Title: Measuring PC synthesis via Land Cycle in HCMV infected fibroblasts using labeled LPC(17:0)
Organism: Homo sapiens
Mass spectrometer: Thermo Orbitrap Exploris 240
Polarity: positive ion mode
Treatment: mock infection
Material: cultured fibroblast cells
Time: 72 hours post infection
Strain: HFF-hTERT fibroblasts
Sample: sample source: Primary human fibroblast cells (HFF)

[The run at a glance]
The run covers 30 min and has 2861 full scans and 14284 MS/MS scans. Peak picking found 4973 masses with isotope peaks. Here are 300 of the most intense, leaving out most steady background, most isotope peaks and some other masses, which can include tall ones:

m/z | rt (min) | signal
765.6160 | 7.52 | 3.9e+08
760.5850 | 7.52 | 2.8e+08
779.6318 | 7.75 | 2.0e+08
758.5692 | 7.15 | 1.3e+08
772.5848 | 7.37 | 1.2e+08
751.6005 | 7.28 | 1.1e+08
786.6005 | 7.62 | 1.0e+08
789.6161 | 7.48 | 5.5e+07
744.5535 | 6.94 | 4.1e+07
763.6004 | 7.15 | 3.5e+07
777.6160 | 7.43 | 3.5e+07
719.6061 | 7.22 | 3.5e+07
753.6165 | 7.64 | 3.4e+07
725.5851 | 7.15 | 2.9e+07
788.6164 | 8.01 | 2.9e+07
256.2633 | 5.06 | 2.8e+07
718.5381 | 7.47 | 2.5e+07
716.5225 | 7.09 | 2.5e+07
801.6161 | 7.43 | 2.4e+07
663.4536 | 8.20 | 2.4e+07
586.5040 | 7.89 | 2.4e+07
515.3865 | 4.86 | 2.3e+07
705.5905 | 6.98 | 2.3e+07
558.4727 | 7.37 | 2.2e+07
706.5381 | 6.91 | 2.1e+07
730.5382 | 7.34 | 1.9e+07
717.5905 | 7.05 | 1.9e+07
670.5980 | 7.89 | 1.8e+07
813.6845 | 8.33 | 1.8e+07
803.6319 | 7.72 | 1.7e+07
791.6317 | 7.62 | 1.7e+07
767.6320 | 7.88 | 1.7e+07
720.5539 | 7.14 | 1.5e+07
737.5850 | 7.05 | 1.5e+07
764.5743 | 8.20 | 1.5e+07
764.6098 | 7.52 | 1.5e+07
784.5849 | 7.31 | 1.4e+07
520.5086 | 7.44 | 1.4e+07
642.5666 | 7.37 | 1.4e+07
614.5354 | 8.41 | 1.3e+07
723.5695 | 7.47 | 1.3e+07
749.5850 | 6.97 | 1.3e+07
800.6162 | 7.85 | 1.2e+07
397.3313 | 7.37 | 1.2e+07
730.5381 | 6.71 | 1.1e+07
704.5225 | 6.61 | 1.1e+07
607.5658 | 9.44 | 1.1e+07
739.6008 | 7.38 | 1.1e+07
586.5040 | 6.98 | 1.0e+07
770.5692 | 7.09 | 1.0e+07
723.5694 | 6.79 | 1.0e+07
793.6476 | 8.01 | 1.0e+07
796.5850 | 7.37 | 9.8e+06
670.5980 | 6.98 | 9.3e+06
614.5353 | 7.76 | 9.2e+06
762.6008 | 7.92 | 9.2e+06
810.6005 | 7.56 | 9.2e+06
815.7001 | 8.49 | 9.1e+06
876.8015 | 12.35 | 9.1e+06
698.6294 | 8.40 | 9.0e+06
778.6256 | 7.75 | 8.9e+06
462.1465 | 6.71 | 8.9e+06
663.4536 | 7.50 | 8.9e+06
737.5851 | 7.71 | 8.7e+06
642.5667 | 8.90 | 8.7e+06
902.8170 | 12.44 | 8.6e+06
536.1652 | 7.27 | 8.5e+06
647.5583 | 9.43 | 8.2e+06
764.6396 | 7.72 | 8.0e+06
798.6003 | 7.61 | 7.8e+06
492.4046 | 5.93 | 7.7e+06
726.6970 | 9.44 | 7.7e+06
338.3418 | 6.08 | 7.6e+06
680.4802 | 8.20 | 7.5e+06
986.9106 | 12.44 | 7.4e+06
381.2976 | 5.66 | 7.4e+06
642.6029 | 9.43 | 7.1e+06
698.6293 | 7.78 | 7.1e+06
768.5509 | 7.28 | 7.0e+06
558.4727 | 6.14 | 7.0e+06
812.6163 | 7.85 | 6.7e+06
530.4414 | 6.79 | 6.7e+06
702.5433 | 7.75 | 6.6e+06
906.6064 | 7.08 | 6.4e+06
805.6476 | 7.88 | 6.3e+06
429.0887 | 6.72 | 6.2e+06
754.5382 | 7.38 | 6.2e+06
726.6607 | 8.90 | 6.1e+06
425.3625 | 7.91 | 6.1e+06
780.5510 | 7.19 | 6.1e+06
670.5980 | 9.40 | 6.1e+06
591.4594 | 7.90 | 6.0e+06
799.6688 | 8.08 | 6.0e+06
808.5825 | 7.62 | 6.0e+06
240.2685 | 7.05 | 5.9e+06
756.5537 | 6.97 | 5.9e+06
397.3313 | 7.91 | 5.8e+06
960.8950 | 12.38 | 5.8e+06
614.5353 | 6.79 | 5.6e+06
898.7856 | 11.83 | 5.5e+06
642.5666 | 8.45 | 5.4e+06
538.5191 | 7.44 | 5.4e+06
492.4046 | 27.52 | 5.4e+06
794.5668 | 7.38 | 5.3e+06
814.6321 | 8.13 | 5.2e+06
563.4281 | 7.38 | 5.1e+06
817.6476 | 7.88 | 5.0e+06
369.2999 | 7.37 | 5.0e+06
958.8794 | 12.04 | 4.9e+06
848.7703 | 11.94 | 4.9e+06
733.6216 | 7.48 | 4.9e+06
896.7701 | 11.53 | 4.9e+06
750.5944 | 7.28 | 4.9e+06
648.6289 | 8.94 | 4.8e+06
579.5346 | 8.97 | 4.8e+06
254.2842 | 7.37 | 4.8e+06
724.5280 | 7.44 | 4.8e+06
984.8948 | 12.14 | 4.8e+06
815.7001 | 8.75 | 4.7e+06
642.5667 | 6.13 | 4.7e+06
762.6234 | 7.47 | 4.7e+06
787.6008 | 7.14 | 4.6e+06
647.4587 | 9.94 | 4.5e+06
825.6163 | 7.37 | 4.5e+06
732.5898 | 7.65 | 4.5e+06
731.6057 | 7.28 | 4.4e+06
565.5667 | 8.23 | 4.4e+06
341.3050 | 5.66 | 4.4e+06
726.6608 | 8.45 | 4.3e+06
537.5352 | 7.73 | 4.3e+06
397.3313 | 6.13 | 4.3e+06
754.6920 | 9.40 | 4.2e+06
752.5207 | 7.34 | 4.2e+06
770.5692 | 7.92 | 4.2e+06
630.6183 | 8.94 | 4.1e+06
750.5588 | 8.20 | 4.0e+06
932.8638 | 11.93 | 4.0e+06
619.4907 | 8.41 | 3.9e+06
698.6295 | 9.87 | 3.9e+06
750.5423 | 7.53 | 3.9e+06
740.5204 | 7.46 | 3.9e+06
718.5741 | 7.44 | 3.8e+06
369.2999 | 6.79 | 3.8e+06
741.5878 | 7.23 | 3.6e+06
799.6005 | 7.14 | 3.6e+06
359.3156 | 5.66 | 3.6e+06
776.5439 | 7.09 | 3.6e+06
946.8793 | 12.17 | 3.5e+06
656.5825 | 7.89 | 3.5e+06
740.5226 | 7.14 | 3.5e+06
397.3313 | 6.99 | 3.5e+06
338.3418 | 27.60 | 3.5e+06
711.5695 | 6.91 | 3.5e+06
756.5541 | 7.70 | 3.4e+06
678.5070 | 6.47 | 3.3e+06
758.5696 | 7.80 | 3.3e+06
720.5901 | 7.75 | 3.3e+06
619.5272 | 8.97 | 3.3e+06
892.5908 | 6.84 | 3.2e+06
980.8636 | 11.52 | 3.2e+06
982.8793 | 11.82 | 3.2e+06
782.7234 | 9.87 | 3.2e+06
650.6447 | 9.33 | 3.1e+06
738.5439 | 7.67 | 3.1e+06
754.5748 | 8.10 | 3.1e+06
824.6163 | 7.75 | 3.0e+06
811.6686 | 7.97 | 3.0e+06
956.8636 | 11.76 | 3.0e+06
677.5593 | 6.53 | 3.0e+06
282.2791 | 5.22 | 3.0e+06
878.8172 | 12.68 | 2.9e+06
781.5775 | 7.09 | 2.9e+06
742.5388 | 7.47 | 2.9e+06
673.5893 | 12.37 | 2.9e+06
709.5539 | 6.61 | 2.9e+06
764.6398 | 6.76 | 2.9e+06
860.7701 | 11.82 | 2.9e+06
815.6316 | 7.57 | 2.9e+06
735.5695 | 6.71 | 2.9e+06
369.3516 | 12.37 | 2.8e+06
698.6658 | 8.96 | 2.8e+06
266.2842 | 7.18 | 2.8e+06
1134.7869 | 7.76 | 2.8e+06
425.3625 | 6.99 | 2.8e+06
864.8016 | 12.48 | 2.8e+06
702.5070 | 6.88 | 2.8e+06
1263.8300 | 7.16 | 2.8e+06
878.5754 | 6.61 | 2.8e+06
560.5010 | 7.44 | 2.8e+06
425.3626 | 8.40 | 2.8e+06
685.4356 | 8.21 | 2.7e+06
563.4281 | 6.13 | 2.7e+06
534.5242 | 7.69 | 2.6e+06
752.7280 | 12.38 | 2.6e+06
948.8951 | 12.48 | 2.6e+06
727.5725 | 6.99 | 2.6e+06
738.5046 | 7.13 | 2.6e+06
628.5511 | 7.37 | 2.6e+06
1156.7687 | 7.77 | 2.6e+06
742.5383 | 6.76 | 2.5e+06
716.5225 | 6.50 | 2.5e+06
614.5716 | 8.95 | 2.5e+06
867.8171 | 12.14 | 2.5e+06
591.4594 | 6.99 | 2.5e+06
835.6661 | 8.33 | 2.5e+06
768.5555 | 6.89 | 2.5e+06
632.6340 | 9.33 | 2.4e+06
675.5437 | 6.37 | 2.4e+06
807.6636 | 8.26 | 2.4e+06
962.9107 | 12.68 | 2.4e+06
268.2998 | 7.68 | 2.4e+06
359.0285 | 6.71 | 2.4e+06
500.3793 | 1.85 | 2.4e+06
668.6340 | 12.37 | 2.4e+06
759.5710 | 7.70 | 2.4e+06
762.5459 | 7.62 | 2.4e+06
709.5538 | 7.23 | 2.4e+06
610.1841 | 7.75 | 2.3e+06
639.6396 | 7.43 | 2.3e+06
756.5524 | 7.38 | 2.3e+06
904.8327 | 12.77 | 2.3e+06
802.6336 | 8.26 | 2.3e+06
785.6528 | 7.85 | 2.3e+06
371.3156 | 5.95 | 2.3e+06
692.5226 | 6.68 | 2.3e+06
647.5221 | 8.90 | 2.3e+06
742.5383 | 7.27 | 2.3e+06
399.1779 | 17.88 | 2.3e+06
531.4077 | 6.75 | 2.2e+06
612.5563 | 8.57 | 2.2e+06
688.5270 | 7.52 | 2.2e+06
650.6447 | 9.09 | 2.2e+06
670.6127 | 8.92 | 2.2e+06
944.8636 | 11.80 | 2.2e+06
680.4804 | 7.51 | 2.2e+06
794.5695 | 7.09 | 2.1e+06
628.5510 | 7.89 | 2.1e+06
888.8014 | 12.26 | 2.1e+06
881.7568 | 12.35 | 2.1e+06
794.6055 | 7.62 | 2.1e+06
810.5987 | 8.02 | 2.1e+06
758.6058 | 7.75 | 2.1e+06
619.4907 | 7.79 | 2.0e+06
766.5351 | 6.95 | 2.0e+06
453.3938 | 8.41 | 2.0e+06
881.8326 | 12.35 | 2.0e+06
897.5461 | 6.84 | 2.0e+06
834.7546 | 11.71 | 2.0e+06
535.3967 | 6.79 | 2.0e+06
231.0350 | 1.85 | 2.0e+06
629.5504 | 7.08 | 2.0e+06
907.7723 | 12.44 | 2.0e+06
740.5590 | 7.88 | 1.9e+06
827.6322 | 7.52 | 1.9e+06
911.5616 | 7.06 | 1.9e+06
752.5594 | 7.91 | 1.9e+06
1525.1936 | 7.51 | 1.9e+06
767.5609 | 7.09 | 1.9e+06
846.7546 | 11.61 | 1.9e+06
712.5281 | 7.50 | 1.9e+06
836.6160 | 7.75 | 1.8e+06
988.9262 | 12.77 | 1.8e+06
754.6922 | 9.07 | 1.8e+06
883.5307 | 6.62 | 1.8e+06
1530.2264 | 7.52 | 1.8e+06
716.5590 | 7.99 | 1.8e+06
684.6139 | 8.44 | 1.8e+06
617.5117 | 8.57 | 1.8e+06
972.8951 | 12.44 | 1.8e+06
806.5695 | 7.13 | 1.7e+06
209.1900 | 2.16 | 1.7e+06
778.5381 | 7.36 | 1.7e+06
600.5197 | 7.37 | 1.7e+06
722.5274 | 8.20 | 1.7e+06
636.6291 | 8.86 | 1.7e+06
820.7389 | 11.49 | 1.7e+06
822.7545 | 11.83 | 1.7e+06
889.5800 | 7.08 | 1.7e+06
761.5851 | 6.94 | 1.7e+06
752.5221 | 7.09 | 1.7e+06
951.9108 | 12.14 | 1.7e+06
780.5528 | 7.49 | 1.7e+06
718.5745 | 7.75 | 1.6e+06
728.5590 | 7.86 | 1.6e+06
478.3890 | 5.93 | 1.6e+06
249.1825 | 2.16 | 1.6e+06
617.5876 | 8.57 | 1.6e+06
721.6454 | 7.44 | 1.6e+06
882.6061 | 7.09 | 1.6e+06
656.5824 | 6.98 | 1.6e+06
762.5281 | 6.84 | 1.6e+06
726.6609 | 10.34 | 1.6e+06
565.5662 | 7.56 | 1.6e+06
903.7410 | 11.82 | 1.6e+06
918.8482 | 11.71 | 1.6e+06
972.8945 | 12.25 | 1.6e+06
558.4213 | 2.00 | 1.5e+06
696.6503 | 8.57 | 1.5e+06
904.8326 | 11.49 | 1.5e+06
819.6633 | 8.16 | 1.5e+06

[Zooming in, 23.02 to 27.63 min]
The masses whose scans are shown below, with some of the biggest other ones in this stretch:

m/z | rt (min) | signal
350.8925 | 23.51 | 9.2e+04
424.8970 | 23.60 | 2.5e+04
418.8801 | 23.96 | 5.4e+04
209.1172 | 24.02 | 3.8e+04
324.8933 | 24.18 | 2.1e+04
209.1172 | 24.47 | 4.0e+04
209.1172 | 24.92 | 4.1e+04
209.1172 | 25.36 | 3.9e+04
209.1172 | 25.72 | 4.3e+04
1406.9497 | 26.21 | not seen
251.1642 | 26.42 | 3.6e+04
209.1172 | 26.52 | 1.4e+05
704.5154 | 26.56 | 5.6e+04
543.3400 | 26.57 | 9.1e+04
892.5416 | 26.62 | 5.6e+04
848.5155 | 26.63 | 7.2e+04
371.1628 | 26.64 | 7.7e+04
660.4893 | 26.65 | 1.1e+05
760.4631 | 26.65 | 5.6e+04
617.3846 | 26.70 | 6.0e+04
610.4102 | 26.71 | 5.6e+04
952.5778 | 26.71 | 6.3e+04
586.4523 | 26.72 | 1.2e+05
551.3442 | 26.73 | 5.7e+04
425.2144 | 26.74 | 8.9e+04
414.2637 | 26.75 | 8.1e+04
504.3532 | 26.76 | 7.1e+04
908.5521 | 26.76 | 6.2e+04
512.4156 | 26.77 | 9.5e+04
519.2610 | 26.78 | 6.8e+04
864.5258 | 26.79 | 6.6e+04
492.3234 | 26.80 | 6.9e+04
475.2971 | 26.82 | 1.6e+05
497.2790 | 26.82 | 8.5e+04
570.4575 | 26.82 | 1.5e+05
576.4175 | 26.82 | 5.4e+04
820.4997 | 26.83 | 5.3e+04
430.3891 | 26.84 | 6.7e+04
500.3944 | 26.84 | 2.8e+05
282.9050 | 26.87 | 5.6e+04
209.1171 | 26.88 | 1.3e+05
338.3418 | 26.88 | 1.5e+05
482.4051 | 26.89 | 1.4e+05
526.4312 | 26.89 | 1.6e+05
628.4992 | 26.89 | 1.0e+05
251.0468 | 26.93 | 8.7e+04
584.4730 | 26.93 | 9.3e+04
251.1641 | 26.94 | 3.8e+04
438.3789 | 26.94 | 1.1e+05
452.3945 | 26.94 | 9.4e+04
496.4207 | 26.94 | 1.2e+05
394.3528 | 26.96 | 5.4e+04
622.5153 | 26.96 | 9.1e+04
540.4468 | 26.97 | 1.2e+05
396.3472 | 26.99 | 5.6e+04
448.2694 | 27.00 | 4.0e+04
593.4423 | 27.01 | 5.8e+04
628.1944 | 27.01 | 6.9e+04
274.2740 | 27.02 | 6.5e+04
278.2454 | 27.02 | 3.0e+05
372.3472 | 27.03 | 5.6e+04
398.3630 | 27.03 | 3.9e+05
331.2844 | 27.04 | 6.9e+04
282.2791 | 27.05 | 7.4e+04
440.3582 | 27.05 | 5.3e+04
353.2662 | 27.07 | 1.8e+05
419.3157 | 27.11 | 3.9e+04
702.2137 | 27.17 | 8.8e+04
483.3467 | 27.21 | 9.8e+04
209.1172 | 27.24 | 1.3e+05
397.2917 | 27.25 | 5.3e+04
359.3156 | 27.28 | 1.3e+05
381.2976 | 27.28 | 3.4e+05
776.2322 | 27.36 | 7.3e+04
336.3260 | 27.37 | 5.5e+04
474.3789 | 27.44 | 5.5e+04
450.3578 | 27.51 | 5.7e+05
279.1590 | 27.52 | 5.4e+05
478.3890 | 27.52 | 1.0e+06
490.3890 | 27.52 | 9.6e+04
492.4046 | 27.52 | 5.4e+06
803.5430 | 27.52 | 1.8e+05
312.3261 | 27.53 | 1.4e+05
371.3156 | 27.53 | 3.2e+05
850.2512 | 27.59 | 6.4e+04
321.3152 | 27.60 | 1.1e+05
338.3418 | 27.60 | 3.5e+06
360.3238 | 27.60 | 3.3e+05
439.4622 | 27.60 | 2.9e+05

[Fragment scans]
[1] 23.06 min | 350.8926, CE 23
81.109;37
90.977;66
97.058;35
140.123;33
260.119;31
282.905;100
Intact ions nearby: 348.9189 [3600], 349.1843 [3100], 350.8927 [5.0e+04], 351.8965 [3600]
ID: Reads as inorganic or metal-containing ion. A better scan would help confirm this. Confidence 0.78.

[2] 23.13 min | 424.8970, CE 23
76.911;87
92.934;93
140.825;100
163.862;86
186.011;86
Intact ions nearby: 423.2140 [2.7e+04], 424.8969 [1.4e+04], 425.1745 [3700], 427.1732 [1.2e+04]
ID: Reads as inorganic or metal-containing ion. Confidence 0.65.

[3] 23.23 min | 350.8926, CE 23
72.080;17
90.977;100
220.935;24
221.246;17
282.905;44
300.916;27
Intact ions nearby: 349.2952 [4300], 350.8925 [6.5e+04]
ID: Reads as inorganic or metal-containing ion. Confidence 0.80.

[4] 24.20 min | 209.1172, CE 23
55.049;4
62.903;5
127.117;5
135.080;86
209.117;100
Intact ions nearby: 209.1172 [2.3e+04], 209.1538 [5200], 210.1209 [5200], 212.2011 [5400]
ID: Ion formula C12H17O3+; adduct and structure open. Confidence 0.99.
Peak formulas, by exact mass: 135.080: C9H11O+; 209.117: C12H17O3+ (precursor)

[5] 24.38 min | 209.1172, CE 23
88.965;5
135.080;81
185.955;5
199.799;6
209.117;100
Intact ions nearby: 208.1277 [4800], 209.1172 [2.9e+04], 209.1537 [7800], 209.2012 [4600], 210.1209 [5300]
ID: Ion formula C12H17O3+; adduct and structure open. Confidence 0.99.
Peak formulas, by exact mass: 135.080: C9H11O+; 209.117: C12H17O3+ (precursor)

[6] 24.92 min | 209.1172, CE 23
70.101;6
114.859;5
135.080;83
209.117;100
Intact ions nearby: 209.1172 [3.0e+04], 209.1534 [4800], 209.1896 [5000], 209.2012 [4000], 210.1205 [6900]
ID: Ion formula C12H17O3+; adduct and structure open. Confidence 0.99.
Peak formulas, by exact mass: 135.080: C9H11O+; 209.117: C12H17O3+ (precursor)

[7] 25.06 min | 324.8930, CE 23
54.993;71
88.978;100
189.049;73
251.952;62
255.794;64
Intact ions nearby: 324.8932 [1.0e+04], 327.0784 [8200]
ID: Reads as inorganic or metal-containing ion. Confidence 0.65.

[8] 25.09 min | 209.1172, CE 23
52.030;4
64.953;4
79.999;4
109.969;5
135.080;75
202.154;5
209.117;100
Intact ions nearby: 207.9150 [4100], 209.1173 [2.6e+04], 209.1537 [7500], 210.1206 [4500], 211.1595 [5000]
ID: Ion formula C12H17O3+; adduct and structure open. Confidence 0.97.
Peak formulas, by exact mass: 135.080: C9H11O+; 209.117: C12H17O3+ (precursor)

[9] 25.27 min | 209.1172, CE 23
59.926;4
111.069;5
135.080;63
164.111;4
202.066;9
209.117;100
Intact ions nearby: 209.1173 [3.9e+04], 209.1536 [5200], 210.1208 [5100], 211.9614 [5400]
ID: Ion formula C12H17O3+; adduct and structure open. Confidence 0.98.
Peak formulas, by exact mass: 135.080: C9H11O+; 209.117: C12H17O3+ (precursor)

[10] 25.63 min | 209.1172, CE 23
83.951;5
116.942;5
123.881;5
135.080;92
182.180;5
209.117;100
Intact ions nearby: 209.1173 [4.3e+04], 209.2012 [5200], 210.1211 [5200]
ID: Ion formula C12H17O3+; adduct and structure open. Confidence 0.98.
Peak formulas, by exact mass: 135.080: C9H11O+; 209.117: C12H17O3+ (precursor)

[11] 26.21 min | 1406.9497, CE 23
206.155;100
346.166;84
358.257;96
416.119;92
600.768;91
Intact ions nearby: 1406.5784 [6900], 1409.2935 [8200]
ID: Ion formula probably C71H128N11O17+. Confidence 0.85.
Peak formulas, by exact mass: 206.155: C13H20NO+; 346.166: C20H20N5O+; 358.257: C15H32N7O3+

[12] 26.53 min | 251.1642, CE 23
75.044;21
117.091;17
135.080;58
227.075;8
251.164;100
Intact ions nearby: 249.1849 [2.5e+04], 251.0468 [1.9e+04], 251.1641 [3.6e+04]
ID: Ion formula C15H23O3+; adduct and structure open. Confidence 1.00.
Peak formulas, by exact mass: 75.044: C3H7O2+; 117.091: C6H13O2+; 135.080: C9H11O+; 251.164: C15H23O3+ (precursor)

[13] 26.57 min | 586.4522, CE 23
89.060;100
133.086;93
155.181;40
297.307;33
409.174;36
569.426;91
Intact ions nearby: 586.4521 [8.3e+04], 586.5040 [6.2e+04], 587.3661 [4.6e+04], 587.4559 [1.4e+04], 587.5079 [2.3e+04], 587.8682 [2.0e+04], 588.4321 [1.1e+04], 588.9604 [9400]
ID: Ion C29H64NO10+, likely [M+NH4]+ of C29H60O10; structure open. Confidence 0.91. Likely class: Organooxygen compounds.
Structure candidates for C29H60O10 [M+NH4]+, most likely first: CCCCCCCCCCCOCCOCCOCCOCCOCCOCCOCCOCCOCCO: 45%; not listed: 55%
Peak formulas, by exact mass: 89.060: C4H9O2+; 133.086: C6H13O3+; 569.426: C29H61O10+

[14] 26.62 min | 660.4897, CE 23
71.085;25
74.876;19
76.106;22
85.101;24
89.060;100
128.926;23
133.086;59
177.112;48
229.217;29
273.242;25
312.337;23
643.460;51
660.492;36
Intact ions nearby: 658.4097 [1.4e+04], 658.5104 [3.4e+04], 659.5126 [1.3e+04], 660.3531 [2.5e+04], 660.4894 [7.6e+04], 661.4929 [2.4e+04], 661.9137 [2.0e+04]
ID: Ion C32H70NO12+, likely [M+NH4]+ of C32H66O12; structure open. Confidence 0.93. Likely class: Organooxygen compounds.
Structure candidates for C32H66O12 [M+NH4]+, most likely first: CCCCCCCCCCOCCOCCOCCOCCOCCOCCOCCOCCOCCOCCOCCO: 44%; not listed: 56%
Peak formulas, by exact mass: 71.085: C5H11+; 85.101: C6H13+; 89.060: C4H9O2+; 133.086: C6H13O3+; 177.112: C8H17O4+; 229.217: C14H29O2+; 273.242: C16H33O3+; 660.492: C32H70NO12+ (precursor)

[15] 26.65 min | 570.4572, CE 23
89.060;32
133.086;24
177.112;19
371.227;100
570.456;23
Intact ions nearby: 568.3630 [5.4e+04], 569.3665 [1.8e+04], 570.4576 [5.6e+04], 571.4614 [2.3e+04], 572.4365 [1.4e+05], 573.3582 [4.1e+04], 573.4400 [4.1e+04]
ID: Ion C29H64NO9+, likely [M+NH4]+ of C29H60O9; structure open. Confidence 0.93.
Structure candidates for C29H60O9 [M+NH4]+, most likely first: CCCCCCCCCCCC(C)OCCOCCOCCOCCOCCOCCOCCOCCO: 23%; CCCCCCCCCCCCCOCCOCCOCCOCCOCCOCCOCCOCCO: 6%; CCCCCCC(CCCCCC)OCCOCCOCCOCCOCCOCCOCCOCCO (in silico): 3%; not listed: 68%
Peak formulas, by exact mass: 89.060: C4H9O2+; 133.086: C6H13O3+; 177.112: C8H17O4+; 371.227: C16H35O9+; 570.456: C29H64NO9+ (precursor)

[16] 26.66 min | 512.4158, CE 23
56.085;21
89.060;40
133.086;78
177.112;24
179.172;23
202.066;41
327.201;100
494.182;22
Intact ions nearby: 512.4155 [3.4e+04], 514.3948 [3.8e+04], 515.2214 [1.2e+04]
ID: Ion C26H58NO8+, likely [M+NH4]+ of C26H54O8; structure open. Confidence 0.91. Likely class: Organooxygen compounds.
Structure candidates for C26H54O8 [M+NH4]+, most likely first: Dodecylheptaglycol, CCCCCCCCCCCCOCCOCCOCCOCCOCCOCCOCCO: 28%; CCCCCCCCCCC(C)OCCOCCOCCOCCOCCOCCOCCO (in silico): 5%; not listed: 67%
Peak formulas, by exact mass: 89.060: C4H9O2+; 133.086: C6H13O3+; 177.112: C8H17O4+; 327.201: C14H31O8+

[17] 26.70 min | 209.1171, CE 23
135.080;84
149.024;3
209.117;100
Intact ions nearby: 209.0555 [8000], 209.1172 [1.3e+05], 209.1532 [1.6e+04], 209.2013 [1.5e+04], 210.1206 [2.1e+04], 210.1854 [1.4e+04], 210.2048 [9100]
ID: Ion formula C12H17O3+; adduct and structure open. Confidence 0.97.
Peak formulas, by exact mass: 135.080: C9H11O+; 209.117: C12H17O3+ (precursor)

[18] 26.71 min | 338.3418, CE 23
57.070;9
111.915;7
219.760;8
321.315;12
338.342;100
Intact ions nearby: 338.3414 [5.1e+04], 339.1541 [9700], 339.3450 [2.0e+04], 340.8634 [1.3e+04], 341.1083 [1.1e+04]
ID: Ion formula C22H44NO+; adduct and structure open. Confidence 0.99.
Peak formulas, by exact mass: 57.070: C4H9+; 321.315: C22H41O+; 338.342: C22H44NO+ (precursor)

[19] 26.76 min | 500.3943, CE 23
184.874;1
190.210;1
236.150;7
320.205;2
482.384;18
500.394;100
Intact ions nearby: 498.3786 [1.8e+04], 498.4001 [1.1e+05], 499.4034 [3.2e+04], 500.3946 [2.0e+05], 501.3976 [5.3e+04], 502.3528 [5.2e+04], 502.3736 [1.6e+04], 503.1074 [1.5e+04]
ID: Ion formula C28H54NO6+; adduct and structure open. Confidence 0.93.
Peak formulas, by exact mass: 236.150: C10H22NO5+; 482.384: C28H52NO5+; 500.394: C28H54NO6+ (precursor)

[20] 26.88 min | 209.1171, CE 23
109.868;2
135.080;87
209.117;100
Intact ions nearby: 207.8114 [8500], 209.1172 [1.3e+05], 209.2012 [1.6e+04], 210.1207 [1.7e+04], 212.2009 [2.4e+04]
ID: Ion formula C12H17O3+; adduct and structure open. Confidence 0.98.
Peak formulas, by exact mass: 135.080: C9H11O+; 209.117: C12H17O3+ (precursor)

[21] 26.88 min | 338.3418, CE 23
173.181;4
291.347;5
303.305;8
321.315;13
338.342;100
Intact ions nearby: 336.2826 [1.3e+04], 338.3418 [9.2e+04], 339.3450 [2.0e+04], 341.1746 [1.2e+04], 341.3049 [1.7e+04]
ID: Ion formula C22H44NO+; adduct and structure open. Confidence 1.00.
Peak formulas, by exact mass: 303.305: C22H39+; 321.315: C22H41O+; 338.342: C22H44NO+ (precursor)

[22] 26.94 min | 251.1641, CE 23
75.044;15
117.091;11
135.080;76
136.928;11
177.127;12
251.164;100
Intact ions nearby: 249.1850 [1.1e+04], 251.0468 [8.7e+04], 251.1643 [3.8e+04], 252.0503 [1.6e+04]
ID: Ion formula C15H23O3+; adduct and structure open. Confidence 1.00.
Peak formulas, by exact mass: 75.044: C3H7O2+; 117.091: C6H13O2+; 135.080: C9H11O+; 177.127: C12H17O+; 251.164: C15H23O3+ (precursor)

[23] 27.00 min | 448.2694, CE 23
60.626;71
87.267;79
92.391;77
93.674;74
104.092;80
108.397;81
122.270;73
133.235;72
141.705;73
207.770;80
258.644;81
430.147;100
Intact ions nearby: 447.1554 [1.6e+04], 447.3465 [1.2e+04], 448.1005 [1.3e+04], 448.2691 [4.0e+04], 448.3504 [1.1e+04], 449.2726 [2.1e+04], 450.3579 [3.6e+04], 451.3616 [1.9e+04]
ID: Ion formula probably C25H38NO6+. Some main peaks are unassigned, so the spectrum may be mixed.

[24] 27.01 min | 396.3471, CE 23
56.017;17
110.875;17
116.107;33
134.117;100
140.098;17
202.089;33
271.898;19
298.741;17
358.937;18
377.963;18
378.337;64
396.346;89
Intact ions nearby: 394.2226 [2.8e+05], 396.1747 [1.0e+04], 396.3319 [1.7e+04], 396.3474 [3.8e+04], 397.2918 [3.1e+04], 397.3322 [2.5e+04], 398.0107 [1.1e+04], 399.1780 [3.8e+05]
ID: Ion formula C24H46NO3+; adduct and structure open. Confidence 0.95.
Peak formulas, by exact mass: 116.107: C6H14NO+; 134.117: C6H16NO2+; 378.337: C24H44NO2+; 396.346: C24H46NO3+ (precursor)

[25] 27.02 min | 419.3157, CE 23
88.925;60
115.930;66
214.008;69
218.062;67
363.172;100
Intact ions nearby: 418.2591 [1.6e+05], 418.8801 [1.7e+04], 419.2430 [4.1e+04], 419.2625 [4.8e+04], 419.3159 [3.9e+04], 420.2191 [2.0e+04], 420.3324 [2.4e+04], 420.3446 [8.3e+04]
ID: Ion formula probably C26H43O4+. A better scan would help confirm this. Some main peaks are unassigned, so the spectrum may be mixed. The spectrum may be mixed.

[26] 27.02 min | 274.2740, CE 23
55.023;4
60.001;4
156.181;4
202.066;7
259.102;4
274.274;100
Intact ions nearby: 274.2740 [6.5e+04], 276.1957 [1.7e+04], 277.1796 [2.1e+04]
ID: Ion formula probably C16H36NO2+.

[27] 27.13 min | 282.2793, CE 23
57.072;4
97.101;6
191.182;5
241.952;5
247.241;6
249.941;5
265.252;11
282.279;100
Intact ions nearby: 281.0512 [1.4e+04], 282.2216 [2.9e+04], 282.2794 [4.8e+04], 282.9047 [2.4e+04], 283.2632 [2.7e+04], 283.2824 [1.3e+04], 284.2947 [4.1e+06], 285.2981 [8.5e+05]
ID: Ion formula C18H36NO+; adduct and structure open. Confidence 0.99.
Peak formulas, by exact mass: 97.101: C7H13+; 247.241: C18H31+; 265.252: C18H33O+; 282.279: C18H36NO+ (precursor)

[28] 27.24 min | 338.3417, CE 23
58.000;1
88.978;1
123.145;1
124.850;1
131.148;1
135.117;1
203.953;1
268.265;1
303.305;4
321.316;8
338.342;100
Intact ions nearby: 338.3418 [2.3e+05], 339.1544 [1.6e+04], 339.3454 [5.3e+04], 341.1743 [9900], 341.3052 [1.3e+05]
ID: Ion formula C22H44NO+; adduct and structure open. Confidence 0.98.
Peak formulas, by exact mass: 135.117: C10H15+; 303.305: C22H39+; 321.316: C22H41O+; 338.342: C22H44NO+ (precursor)

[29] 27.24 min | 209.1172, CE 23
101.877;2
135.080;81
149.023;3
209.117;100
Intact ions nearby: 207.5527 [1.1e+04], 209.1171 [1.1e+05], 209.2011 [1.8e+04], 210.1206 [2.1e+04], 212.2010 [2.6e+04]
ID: Ion formula C12H17O3+; adduct and structure open. Confidence 0.99.
Peak formulas, by exact mass: 135.080: C9H11O+; 209.117: C12H17O3+ (precursor)

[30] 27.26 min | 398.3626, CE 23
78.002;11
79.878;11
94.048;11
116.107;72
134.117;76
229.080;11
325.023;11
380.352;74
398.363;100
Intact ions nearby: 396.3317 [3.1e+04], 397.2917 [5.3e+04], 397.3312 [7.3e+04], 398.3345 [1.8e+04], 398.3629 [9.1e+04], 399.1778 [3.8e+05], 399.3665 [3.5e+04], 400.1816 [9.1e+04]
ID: Ion C24H48NO3+, likely [M+H]+ of C24H47NO3; structure open. Confidence 0.86. Likely class: Fatty Acyls.
Peak formulas, by exact mass: 116.107: C6H14NO+; 134.117: C6H16NO2+; 380.352: C24H46NO2+; 398.363: C24H48NO3+ (precursor)

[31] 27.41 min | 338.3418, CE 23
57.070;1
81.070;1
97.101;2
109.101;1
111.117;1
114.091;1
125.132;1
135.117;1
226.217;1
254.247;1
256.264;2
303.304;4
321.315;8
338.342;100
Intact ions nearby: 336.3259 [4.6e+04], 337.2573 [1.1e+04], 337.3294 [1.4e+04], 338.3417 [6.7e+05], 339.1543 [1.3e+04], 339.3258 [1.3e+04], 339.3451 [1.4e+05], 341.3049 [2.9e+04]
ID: Ion C22H44NO+, likely [M+H]+ of C22H43NO; structure open. Confidence 0.96. Likely class: Fatty Acyls.
Peak formulas, by exact mass: 57.070: C4H9+; 81.070: C6H9+; 97.101: C7H13+; 109.101: C8H13+; 111.117: C8H15+; 114.091: C6H12NO+; 125.132: C9H17+; 135.117: C10H15+; 226.217: C14H28NO+; 254.247: C16H32NO+; 256.264: C16H34NO+; 303.304: C22H39+; 321.315: C22H41O+; 338.342: C22H44NO+ (precursor)

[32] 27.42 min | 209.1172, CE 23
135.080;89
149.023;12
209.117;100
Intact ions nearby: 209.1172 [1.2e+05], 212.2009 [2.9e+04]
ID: Ion formula C12H17O3+; adduct and structure open. Confidence 0.99.
Peak formulas, by exact mass: 135.080: C9H11O+; 209.117: C12H17O3+ (precursor)

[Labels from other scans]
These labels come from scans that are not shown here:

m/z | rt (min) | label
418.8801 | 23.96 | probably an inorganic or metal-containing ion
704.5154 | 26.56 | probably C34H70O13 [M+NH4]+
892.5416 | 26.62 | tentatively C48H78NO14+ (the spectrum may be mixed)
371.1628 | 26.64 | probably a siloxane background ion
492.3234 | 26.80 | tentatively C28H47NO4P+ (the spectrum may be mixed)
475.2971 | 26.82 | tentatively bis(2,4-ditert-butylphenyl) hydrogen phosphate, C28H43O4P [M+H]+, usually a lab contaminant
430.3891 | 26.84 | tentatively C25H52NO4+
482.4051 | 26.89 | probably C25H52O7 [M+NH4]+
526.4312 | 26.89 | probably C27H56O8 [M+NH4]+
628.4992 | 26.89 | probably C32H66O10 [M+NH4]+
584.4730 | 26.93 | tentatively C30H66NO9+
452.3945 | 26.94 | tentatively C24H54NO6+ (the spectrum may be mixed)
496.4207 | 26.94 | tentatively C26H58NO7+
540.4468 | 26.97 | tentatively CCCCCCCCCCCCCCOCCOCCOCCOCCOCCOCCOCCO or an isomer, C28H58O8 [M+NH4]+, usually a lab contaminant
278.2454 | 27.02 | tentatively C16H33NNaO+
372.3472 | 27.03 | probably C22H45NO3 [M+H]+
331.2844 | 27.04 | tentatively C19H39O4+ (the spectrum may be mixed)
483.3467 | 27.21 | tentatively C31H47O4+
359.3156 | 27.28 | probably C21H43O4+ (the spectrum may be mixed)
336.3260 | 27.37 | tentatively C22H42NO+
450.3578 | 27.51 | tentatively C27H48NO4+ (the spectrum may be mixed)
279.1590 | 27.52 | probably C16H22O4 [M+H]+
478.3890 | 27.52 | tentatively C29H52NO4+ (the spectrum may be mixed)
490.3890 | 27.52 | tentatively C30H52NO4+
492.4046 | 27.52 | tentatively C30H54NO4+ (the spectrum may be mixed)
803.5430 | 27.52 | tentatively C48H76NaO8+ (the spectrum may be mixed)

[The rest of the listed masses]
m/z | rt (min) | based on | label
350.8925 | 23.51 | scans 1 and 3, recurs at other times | probably an inorganic or metal-containing ion (perhaps background, or a peak's tail)
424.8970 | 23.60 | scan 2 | probably an inorganic or metal-containing ion
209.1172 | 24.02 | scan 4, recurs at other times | C12H17O3+ (perhaps background, or a peak's tail)
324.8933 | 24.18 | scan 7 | probably an inorganic or metal-containing ion
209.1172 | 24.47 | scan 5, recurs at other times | C12H17O3+ (perhaps background, or a peak's tail)
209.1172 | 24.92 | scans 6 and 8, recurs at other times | C12H17O3+ (perhaps background, or a peak's tail)
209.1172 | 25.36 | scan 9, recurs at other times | C12H17O3+ (perhaps background, or a peak's tail)
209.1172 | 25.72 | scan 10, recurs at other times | C12H17O3+ (perhaps background, or a peak's tail)
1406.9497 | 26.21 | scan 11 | tentatively C71H128N11O17+ (not in the survey scan, so doubtful)
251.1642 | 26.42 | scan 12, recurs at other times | C15H23O3+ (perhaps background, or a peak's tail)
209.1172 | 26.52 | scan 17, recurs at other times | C12H17O3+ (perhaps background, or a peak's tail)
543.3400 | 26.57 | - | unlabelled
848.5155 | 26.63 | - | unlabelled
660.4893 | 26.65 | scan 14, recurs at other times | probably C32H66O12 [M+NH4]+ (perhaps background, or a peak's tail)
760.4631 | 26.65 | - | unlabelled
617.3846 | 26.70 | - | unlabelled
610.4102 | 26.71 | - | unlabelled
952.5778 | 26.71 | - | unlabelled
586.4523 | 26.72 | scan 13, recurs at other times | probably C29H60O10 [M+NH4]+ (perhaps background, or a peak's tail)
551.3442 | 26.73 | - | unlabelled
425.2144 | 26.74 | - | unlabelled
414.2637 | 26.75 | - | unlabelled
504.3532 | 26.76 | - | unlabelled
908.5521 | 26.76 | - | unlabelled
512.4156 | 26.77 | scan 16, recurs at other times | probably C26H54O8 [M+NH4]+ (perhaps background, or a peak's tail)
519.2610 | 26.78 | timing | probably [M+2Na-H]+ of the molecule that gives 475.2971 (C28H43O4P), usually a lab contaminant
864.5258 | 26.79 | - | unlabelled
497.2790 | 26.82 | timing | probably [M+Na]+ of the molecule that gives 475.2971 (C28H43O4P), usually a lab contaminant
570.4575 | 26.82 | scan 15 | probably C29H60O9 [M+NH4]+
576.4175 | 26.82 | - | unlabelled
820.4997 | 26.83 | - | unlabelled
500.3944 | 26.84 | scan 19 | C28H54NO6+
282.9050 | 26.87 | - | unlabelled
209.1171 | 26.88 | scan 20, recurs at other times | C12H17O3+ (perhaps background, or a peak's tail)
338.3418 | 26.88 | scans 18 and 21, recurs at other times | C22H44NO+ (perhaps background, or a peak's tail)
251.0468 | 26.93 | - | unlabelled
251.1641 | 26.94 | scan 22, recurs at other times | C15H23O3+ (perhaps background, or a peak's tail)
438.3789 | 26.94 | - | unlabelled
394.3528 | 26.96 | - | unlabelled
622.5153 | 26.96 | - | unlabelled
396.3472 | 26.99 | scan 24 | C24H46NO3+
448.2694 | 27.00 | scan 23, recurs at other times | tentatively C25H38NO6+ (the spectrum may be mixed) (perhaps background, or a peak's tail)
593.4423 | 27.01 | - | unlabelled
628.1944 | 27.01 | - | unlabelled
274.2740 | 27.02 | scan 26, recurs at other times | tentatively C16H36NO2+ (perhaps background, or a peak's tail)
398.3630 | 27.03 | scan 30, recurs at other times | probably C24H47NO3 [M+H]+ (perhaps background, or a peak's tail)
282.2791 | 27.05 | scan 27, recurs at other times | C18H36NO+ (perhaps background, or a peak's tail)
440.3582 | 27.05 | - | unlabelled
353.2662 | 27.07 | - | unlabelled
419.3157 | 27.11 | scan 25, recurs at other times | tentatively C26H43O4+ (the spectrum may be mixed) (perhaps background, or a peak's tail)
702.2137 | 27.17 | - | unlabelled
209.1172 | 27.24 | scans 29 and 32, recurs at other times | C12H17O3+ (perhaps background, or a peak's tail)
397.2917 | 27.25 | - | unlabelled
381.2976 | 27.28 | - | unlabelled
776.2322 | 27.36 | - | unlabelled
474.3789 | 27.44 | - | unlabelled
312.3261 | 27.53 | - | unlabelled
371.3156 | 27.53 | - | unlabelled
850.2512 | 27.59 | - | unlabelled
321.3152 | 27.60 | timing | probably [M+H-NH3]+ of the molecule that gives 338.3418 (C22H43NO)
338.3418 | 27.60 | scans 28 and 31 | probably C22H43NO [M+H]+
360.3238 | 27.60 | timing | probably [M+Na]+ of the molecule that gives 338.3418 (C22H43NO)
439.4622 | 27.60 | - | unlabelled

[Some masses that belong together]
- At 26.82 min, 3 masses probably come from one molecule, tentatively bis(2,4-ditert-butylphenyl) hydrogen phosphate (C28H43O4P), usually a lab contaminant: 475.2971 [M+H]+, 497.2790 [M+Na]+ and 519.2610 [M+2Na-H]+.
- At 27.60 min, 3 masses probably come from one molecule, C22H43NO: 338.3418 [M+H]+, 360.3238 [M+Na]+ and 321.3152 [M+H-NH3]+.